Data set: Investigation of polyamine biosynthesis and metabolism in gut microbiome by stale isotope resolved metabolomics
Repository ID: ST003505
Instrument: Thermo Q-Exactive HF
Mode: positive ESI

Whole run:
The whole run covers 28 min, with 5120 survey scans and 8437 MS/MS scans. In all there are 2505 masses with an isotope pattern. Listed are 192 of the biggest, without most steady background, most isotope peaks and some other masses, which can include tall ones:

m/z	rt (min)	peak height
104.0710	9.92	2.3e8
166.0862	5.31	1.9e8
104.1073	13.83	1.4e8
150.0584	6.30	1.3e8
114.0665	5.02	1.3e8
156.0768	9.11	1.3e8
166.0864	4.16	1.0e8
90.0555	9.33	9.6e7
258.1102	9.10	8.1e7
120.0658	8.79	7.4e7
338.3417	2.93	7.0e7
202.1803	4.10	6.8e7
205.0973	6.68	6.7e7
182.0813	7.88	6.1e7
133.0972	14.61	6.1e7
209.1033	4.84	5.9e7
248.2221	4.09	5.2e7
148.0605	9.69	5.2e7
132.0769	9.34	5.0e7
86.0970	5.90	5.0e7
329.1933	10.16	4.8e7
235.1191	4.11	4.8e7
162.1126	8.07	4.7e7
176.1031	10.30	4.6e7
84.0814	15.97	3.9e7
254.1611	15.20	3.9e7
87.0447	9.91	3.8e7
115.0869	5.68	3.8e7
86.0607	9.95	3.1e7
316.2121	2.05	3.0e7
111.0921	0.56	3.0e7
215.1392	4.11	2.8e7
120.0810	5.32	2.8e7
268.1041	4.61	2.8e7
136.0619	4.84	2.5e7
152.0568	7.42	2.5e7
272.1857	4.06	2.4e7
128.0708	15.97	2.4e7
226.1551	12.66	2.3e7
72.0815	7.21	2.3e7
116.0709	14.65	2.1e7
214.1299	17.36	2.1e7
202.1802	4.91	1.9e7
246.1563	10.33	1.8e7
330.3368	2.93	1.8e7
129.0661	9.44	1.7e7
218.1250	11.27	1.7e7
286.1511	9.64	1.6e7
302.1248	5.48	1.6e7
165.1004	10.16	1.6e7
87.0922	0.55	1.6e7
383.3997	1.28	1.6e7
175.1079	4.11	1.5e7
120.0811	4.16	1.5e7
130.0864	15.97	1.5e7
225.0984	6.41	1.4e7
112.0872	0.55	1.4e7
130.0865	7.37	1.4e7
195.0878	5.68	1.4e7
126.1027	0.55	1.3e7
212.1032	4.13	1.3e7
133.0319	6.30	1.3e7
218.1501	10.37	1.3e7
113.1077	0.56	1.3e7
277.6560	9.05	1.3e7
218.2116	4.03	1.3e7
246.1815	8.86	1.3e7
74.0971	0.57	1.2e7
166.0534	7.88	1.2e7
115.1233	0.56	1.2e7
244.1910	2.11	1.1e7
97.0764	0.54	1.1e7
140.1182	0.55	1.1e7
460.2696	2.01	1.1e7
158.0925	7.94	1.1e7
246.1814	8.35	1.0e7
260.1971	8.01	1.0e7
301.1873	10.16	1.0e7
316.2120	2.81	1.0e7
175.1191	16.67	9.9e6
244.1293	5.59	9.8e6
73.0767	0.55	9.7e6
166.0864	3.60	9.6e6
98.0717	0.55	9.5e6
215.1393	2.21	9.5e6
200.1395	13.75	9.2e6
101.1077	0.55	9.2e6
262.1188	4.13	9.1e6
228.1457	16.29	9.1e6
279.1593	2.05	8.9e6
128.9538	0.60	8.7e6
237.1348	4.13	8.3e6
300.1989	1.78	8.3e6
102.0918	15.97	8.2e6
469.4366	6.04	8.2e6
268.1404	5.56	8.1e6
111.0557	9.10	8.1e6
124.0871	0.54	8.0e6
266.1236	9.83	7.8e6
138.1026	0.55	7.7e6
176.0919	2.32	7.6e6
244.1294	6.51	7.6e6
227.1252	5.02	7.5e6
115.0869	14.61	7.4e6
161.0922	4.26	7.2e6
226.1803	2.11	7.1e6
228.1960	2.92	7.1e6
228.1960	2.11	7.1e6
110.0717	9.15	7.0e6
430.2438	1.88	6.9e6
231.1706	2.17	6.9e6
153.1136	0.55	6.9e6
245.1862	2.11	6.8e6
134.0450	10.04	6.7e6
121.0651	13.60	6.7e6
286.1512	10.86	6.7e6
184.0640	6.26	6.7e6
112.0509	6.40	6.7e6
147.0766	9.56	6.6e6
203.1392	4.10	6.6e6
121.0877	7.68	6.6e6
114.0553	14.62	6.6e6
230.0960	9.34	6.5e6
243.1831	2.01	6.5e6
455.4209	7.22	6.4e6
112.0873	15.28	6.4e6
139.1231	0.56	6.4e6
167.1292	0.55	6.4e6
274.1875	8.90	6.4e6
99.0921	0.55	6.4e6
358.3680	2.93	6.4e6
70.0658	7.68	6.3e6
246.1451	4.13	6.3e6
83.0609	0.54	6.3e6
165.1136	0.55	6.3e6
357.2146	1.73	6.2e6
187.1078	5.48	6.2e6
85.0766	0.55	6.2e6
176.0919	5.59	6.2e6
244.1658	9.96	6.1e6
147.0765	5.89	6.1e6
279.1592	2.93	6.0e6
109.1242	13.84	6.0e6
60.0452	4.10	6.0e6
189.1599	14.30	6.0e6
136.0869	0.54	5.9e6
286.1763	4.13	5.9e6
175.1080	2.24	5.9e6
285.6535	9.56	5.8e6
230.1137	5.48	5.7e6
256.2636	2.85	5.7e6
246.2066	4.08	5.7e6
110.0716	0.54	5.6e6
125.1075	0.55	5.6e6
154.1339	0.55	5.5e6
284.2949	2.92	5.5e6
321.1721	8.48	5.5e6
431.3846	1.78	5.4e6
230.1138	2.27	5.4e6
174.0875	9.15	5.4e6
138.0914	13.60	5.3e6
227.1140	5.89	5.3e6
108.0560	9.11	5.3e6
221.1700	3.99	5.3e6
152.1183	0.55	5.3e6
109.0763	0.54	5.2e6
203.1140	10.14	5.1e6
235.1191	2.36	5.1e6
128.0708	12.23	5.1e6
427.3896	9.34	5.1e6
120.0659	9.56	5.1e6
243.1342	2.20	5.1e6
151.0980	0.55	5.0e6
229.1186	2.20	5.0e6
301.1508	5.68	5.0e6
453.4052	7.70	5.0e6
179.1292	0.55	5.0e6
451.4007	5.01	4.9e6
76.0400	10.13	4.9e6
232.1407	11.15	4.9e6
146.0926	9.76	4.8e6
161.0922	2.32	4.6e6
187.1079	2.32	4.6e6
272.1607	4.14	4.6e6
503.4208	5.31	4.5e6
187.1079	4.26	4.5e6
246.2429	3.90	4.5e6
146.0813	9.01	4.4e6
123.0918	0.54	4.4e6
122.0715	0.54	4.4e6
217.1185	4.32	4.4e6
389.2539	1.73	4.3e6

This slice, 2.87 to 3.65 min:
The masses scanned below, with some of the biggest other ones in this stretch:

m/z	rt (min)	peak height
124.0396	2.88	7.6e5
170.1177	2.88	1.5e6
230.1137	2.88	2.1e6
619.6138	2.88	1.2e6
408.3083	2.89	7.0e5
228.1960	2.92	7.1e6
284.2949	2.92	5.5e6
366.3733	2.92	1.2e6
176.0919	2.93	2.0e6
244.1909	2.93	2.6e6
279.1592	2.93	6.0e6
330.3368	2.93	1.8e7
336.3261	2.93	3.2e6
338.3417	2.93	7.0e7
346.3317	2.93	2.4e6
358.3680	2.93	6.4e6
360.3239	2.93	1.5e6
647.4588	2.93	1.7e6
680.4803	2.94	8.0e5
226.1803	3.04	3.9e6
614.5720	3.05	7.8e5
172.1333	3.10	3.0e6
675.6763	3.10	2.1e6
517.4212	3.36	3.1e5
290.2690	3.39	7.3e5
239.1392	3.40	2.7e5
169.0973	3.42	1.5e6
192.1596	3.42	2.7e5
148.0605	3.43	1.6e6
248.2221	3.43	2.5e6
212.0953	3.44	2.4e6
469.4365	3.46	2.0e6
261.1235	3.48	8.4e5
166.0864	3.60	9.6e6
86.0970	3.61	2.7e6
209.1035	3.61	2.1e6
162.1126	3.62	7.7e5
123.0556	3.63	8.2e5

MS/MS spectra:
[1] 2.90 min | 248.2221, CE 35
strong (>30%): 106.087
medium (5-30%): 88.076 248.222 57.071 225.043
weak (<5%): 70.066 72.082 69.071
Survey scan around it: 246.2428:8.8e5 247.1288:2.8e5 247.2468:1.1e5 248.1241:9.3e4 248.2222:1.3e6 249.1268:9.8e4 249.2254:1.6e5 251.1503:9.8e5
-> Composition C13H30NO3+; not identified further. Confidence 0.99.
Fragment ions:
  248.222 C13H30NO3+ precursor
  106.087 C4H12NO2+
  88.076 C4H10NO+
  70.066 C4H8N+
  57.071 C4H9+

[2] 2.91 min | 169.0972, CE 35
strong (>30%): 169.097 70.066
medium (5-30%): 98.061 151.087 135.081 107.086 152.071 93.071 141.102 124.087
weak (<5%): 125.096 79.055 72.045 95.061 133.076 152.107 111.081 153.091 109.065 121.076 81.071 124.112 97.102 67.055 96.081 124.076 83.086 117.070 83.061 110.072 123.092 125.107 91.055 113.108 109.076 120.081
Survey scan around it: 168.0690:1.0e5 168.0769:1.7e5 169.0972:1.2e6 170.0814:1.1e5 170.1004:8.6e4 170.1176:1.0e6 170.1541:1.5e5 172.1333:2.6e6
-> [M+H]+ of C8H12N2O2; best candidate, uncertain: Cyclo(-Ala-Pro), CC1N=C(O)C2CCCN2C1=O. Confidence 0.63.
Chance of each structure for C8H12N2O2 [M+H]+:
  Cyclo(-Ala-Pro), CC1N=C(O)C2CCCN2C1=O 0.63
  N-prop-2-enoylpyrrolidine-2-carboxamide, C=CC(=O)NC(=O)C1CCCN1 0.04
  other 0.33
Fragment ions:
  169.097 C8H13N2O2+ precursor
  152.071 C8H10NO2+ loss of NH3
  151.087 C8H11N2O+ loss of H2O
  141.102 C7H13N2O+ loss of CO
  133.076 C8H9N2+ loss of 2 H2O
  124.076 C7H10NO+ loss of CH3NO
  121.076 C7H9N2+ loss of CH4O2
  111.081 C7H11O+ loss of CH2N2O
  109.065 C7H9O+ loss of CH4N2O
  98.061 C5H8NO+ loss of C3H5NO
  97.102 C7H13+ loss of CN2O2
  96.081 C6H10N+ loss of C2H3NO2
  95.061 C5H7N2+ loss of C3H6O2
  93.071 C7H9+ loss of CH4N2O2
  83.086 C6H11+ loss of C2H2N2O2
  83.061 C4H7N2+ loss of C4H6O2
  81.071 C6H9+ loss of C2H4N2O2
  79.055 C6H7+ loss of C2H6N2O2
  72.045 C3H6NO+ loss of C5H7NO
  70.066 C4H8N+ loss of C4H5NO2
  67.055 C5H7+

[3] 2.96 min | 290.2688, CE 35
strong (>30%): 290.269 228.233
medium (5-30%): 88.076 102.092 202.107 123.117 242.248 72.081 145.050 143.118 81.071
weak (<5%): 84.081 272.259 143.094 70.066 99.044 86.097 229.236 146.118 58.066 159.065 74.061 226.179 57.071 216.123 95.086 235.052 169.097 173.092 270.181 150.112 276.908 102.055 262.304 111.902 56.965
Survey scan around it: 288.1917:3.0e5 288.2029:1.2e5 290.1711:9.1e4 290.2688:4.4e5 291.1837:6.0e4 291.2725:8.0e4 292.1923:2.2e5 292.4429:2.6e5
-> Composition C16H36NO3+; not identified further. Confidence 0.94.
Fragment ions:
  290.269 C16H36NO3+ precursor
  272.259 C16H34NO2+ loss of H2O
  242.248 C15H32NO+ loss of CH4O2
  228.233 C14H30NO+ loss of C2H6O2
  146.118 C7H16NO2+
  123.117 C9H15+
  102.092 C5H12NO+
  99.044 C5H7O2+
  88.076 C4H10NO+
  86.097 C5H12N+
  84.081 C5H10N+
  81.071 C6H9+
  72.081 C4H10N+
  70.066 C4H8N+
  58.066 C3H8N+

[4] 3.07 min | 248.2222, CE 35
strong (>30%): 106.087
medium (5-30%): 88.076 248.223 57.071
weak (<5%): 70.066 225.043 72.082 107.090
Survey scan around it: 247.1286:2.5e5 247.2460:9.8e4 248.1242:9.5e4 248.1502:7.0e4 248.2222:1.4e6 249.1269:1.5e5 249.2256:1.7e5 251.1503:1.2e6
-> Composition C13H30NO3+; not identified further. Confidence 0.99. Likely class: Organonitrogen compounds.
Fragment ions:
  248.223 C13H30NO3+ precursor
  106.087 C4H12NO2+
  88.076 C4H10NO+
  70.066 C4H8N+
  57.071 C4H9+

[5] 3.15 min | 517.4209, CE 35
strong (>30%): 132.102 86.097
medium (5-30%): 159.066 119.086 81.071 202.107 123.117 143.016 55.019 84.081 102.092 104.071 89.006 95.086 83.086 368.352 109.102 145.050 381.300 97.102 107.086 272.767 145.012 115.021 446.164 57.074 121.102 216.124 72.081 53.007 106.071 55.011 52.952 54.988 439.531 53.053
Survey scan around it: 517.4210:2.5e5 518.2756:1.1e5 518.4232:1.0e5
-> Fragments with one fitting formula: 159.066 C7H11O4+, 132.102 C6H14NO2+, 123.117 C9H15+, 121.102 C9H13+, 119.086 C9H11+, 109.102 C8H13+, 107.086 C8H11+, 104.071 C4H10NO2+, 102.092 C5H12NO+, 97.102 C7H13+, 95.086 C7H11+, 86.097 C5H12N+, 84.081 C5H10N+, 83.086 C6H11+, 81.071 C6H9+, 72.081 C4H10N+. Often a marker: 86.097 (leucine or isoleucine immonium), 84.081 (lysine or pipecolate immonium); isomers are possible. Tentative formulas, best first: C28H57N2O6+ 0.28.

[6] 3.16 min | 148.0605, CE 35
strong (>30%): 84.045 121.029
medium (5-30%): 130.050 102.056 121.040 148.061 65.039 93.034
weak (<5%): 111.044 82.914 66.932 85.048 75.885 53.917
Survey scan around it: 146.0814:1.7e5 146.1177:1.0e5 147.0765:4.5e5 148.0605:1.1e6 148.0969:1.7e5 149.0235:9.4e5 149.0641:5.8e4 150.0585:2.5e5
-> [M+H]+ of C5H9NO4, probably glutamic acid, NC(CCC(=O)O)C(=O)O. Confidence 0.88. Likely class: Carboxylic acids and derivatives.
Chance of each structure for C5H9NO4 [M+H]+:
  glutamic acid, NC(CCC(=O)O)C(=O)O 0.88
  other 0.12
Fragment ions:
  148.061 C5H10NO4+ precursor
  130.050 C5H8NO3+ loss of H2O
  102.056 C4H8NO2+ loss of CH2O2
  84.045 C4H6NO+ loss of CH2O2 + H2O

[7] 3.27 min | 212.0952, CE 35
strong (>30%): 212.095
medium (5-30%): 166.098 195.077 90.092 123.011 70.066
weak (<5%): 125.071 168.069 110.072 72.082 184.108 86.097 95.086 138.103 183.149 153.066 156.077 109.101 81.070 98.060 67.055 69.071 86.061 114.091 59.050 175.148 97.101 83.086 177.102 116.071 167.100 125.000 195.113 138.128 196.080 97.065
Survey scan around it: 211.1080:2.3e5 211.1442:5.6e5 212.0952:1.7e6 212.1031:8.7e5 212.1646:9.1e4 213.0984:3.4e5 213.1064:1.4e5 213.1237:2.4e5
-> Tentative composition C7H18NO4S+.

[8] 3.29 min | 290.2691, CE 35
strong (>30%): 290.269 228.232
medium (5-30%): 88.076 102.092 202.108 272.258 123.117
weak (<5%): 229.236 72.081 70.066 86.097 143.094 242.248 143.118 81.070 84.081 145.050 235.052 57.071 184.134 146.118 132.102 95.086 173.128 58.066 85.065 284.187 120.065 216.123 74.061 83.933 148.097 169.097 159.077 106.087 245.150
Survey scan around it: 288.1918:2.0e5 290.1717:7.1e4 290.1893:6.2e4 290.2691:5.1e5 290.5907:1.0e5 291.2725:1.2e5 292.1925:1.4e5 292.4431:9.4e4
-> Composition C16H36NO3+; not identified further. Confidence 0.94.
Fragment ions:
  290.269 C16H36NO3+ precursor
  242.248 C15H32NO+ loss of CH4O2
  228.232 C14H30NO+ loss of C2H6O2
  123.117 C9H15+
  102.092 C5H12NO+
  88.076 C4H10NO+
  86.097 C5H12N+
  84.081 C5H10N+
  81.070 C6H9+
  72.081 C4H10N+
  70.066 C4H8N+

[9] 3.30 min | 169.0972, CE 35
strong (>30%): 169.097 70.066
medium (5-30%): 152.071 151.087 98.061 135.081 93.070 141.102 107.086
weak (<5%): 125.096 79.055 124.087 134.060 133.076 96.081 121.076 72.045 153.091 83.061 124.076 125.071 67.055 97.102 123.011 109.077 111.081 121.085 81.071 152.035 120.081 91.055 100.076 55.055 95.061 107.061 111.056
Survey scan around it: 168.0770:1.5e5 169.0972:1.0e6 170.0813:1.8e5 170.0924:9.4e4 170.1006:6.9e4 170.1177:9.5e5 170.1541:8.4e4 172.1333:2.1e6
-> [M+H]+ of C8H12N2O2; best candidate, uncertain: Cyclo(-Ala-Pro), CC1N=C(O)C2CCCN2C1=O. Confidence 0.63.
Chance of each structure for C8H12N2O2 [M+H]+:
  Cyclo(-Ala-Pro), CC1N=C(O)C2CCCN2C1=O 0.63
  N-prop-2-enoylpyrrolidine-2-carboxamide, C=CC(=O)NC(=O)C1CCCN1 0.04
  other 0.33
Fragment ions:
  169.097 C8H13N2O2+ precursor
  152.071 C8H10NO2+ loss of NH3
  151.087 C8H11N2O+ loss of H2O
  141.102 C7H13N2O+ loss of CO
  134.060 C8H8NO+ loss of H2O + NH3
  133.076 C8H9N2+ loss of 2 H2O
  125.071 C6H9N2O+ loss of C2H4O
  124.076 C7H10NO+ loss of CH3NO
  121.076 C7H9N2+ loss of CH4O2
  111.081 C7H11O+ loss of CH2N2O
  109.077 C6H9N2+ loss of C2H4O2
  98.061 C5H8NO+ loss of C3H5NO
  97.102 C7H13+ loss of CN2O2
  96.081 C6H10N+ loss of C2H3NO2
  93.070 C7H9+ loss of CH4N2O2
  83.061 C4H7N2+ loss of C4H6O2
  81.071 C6H9+ loss of C2H4N2O2
  79.055 C6H7+ loss of C2H6N2O2
  72.045 C3H6NO+ loss of C5H7NO
  70.066 C4H8N+ loss of C4H5NO2
  67.055 C5H7+

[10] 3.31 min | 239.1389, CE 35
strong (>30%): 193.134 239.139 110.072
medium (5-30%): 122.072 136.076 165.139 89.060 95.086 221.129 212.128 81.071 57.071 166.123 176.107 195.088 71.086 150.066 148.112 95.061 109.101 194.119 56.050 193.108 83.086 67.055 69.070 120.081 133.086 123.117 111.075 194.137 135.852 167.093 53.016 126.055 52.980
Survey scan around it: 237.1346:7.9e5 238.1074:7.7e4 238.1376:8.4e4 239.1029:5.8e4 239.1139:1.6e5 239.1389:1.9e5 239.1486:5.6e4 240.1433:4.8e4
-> Tentative composition C12H19N2O3+. Confidence 0.79. The spectrum may be mixed.
Fragment ions:
  239.139 C12H19N2O3+ precursor
  221.129 C12H17N2O2+ loss of H2O
  212.128 C11H18NO3+ loss of HCN
  194.119 C11H16NO2+ loss of CH3NO
  193.134 C11H17N2O+ loss of CH2O2
  176.107 C11H14NO+ loss of CH5NO2
  166.123 C10H16NO+ loss of C2H3NO2
  165.139 C10H17N2+ loss of C2H2O3
  148.112 C10H14N+ loss of C2H5NO3
  136.076 C8H10NO+
  126.055 C6H8NO2+
  123.117 C9H15+
  120.081 C8H10N+
  109.101 C8H13+
  95.086 C7H11+
  95.061 C5H7N2+
  83.086 C6H11+
  81.071 C6H9+
  71.086 C5H11+
  69.070 C5H9+
  67.055 C5H7+
  57.071 C4H9+
  56.050 C3H6N+

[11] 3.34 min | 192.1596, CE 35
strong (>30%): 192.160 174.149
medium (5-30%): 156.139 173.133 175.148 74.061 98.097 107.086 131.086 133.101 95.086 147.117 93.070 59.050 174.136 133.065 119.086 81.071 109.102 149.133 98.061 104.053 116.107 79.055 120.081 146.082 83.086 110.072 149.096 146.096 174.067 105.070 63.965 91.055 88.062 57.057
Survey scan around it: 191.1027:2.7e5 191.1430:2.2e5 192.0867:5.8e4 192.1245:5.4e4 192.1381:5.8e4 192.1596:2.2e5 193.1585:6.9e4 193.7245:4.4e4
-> Composition C9H22NO3+; not identified further. Confidence 0.99.
Fragment ions:
  192.160 C9H22NO3+ precursor
  174.149 C9H20NO2+ loss of H2O
  156.139 C9H18NO+ loss of 2 H2O
  116.107 C6H14NO+ loss of C3H8O2
  109.102 C8H13+
  107.086 C8H11+
  105.070 C8H9+
  98.097 C6H12N+
  98.061 C5H8NO+
  95.086 C7H11+
  93.070 C7H9+
  91.055 C7H7+
  83.086 C6H11+
  81.071 C6H9+
  79.055 C6H7+
  74.061 C3H8NO+
  59.050 C3H7O+

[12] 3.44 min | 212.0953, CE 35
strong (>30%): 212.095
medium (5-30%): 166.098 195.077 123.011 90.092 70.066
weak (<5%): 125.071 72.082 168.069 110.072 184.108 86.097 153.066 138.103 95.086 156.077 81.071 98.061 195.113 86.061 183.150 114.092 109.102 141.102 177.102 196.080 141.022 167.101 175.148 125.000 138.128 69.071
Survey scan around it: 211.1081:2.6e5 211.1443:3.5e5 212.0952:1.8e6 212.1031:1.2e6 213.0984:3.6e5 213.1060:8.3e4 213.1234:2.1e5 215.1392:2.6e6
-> Tentative composition C7H18NO4S+.

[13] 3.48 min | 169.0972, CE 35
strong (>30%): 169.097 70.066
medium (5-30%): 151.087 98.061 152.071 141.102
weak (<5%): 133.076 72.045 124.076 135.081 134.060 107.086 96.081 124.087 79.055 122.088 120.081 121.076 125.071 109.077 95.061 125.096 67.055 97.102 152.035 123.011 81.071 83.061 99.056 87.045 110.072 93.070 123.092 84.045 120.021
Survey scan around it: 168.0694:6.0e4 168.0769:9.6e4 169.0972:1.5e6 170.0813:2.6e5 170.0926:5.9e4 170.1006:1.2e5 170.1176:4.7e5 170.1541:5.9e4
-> [M+H]+ of C8H12N2O2; best candidate, uncertain: Cyclo(-Ala-Pro), CC1N=C(O)C2CCCN2C1=O. Confidence 0.65.
Chance of each structure for C8H12N2O2 [M+H]+:
  Cyclo(-Ala-Pro), CC1N=C(O)C2CCCN2C1=O 0.65
  N-prop-2-enoylpyrrolidine-2-carboxamide, C=CC(=O)NC(=O)C1CCCN1 0.04
  other 0.31
Fragment ions:
  169.097 C8H13N2O2+ precursor
  152.071 C8H10NO2+ loss of NH3
  151.087 C8H11N2O+ loss of H2O
  141.102 C7H13N2O+ loss of CO
  134.060 C8H8NO+ loss of H2O + NH3
  133.076 C8H9N2+ loss of 2 H2O
  124.076 C7H10NO+ loss of CH3NO
  121.076 C7H9N2+ loss of CH4O2
  98.061 C5H8NO+ loss of C3H5NO
  96.081 C6H10N+ loss of C2H3NO2
  79.055 C6H7+ loss of C2H6N2O2
  72.045 C3H6NO+ loss of C5H7NO
  70.066 C4H8N+ loss of C4H5NO2

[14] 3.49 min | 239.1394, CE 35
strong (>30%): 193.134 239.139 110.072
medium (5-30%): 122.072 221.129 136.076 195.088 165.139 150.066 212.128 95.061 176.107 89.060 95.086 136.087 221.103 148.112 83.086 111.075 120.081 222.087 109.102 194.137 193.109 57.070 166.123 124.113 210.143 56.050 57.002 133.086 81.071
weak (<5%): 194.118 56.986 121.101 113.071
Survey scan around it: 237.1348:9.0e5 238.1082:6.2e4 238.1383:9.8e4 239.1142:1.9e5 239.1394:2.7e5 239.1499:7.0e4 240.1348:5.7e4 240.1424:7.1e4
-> [M+H]+ of C12H18N2O3; probably NCCCNC(Cc1ccc(O)cc1)C(=O)O or a near isomer. Confidence 0.82.
Chance of each structure for C12H18N2O3 [M+H]+:
  NCCCNC(Cc1ccc(O)cc1)C(=O)O 0.41
  other 0.59
Fragment ions:
  239.139 C12H19N2O3+ precursor
  221.129 C12H17N2O2+ loss of H2O
  212.128 C11H18NO3+ loss of HCN
  194.118 C11H16NO2+ loss of CH3NO
  193.134 C11H17N2O+ loss of CH2O2
  176.107 C11H14NO+ loss of CH5NO2
  166.123 C10H16NO+ loss of C2H3NO2
  165.139 C10H17N2+ loss of C2H2O3
  148.112 C10H14N+ loss of C2H5NO3
  136.076 C8H10NO+
  124.113 C8H14N+
  121.101 C9H13+
  120.081 C8H10N+
  113.071 C5H9N2O+
  109.102 C8H13+
  95.086 C7H11+
  95.061 C5H7N2+
  83.086 C6H11+
  81.071 C6H9+
  57.070 C4H9+
  56.050 C3H6N+

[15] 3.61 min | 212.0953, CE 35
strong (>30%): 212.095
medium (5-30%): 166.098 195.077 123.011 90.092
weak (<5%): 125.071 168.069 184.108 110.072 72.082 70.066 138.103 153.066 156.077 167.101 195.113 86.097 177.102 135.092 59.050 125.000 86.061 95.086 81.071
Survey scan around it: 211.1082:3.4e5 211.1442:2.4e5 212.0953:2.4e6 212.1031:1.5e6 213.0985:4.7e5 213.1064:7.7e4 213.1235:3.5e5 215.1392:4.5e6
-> Tentative composition C7H18NO4S+.

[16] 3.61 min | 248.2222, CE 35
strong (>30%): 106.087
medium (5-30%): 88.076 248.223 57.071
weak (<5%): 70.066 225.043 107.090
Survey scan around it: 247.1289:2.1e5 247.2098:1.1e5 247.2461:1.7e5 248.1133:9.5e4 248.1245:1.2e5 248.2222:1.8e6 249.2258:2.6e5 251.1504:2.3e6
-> Composition C13H30NO3+; not identified further. Confidence 0.99.
Fragment ions:
  248.223 C13H30NO3+ precursor
  106.087 C4H12NO2+
  88.076 C4H10NO+
  70.066 C4H8N+
  57.071 C4H9+

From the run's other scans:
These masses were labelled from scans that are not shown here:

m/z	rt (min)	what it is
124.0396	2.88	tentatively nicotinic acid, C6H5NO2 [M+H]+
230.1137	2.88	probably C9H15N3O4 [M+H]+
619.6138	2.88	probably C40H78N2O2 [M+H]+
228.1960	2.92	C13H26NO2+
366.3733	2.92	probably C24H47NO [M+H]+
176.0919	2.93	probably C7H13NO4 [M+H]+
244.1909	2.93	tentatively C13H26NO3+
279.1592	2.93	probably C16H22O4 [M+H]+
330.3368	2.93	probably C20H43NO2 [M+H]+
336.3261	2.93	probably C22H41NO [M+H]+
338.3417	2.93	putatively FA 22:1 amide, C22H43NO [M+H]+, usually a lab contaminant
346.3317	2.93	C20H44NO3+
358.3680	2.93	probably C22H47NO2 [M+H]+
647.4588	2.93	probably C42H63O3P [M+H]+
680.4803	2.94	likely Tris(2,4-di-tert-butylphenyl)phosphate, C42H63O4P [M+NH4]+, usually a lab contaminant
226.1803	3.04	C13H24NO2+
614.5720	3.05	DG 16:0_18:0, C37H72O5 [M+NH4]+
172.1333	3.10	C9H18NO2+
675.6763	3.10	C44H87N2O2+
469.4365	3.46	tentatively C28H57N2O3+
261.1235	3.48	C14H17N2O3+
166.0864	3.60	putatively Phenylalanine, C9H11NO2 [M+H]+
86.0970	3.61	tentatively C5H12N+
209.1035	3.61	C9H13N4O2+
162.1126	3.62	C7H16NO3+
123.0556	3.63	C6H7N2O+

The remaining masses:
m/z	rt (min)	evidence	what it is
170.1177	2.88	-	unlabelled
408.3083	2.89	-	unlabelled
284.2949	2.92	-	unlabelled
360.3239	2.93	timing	probably [M+Na]+ of the molecule that gives 338.3417 (putatively FA 22:1 amide), usually a lab contaminant
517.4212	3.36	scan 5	unlabelled
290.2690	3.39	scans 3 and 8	C16H36NO3+
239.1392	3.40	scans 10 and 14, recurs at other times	likely NCCCNC(Cc1ccc(O)cc1)C(=O)O or an isomer, C12H18N2O3 [M+H]+ (perhaps background, or a peak's tail)
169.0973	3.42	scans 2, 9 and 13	tentatively Cyclo(-Ala-Pro), C8H12N2O2 [M+H]+
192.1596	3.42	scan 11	C9H22NO3+
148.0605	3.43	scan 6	likely glutamic acid, C5H9NO4 [M+H]+
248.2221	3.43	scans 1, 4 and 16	C13H30NO3+
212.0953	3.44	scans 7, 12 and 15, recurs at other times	tentatively C7H18NO4S+ (perhaps background, or a peak's tail)

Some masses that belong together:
- At 2.93 min, 2 masses probably come from one molecule, putatively FA 22:1 amide (C22H43NO), usually a lab contaminant: 338.3417 [M+H]+ and 360.3239 [M+Na]+.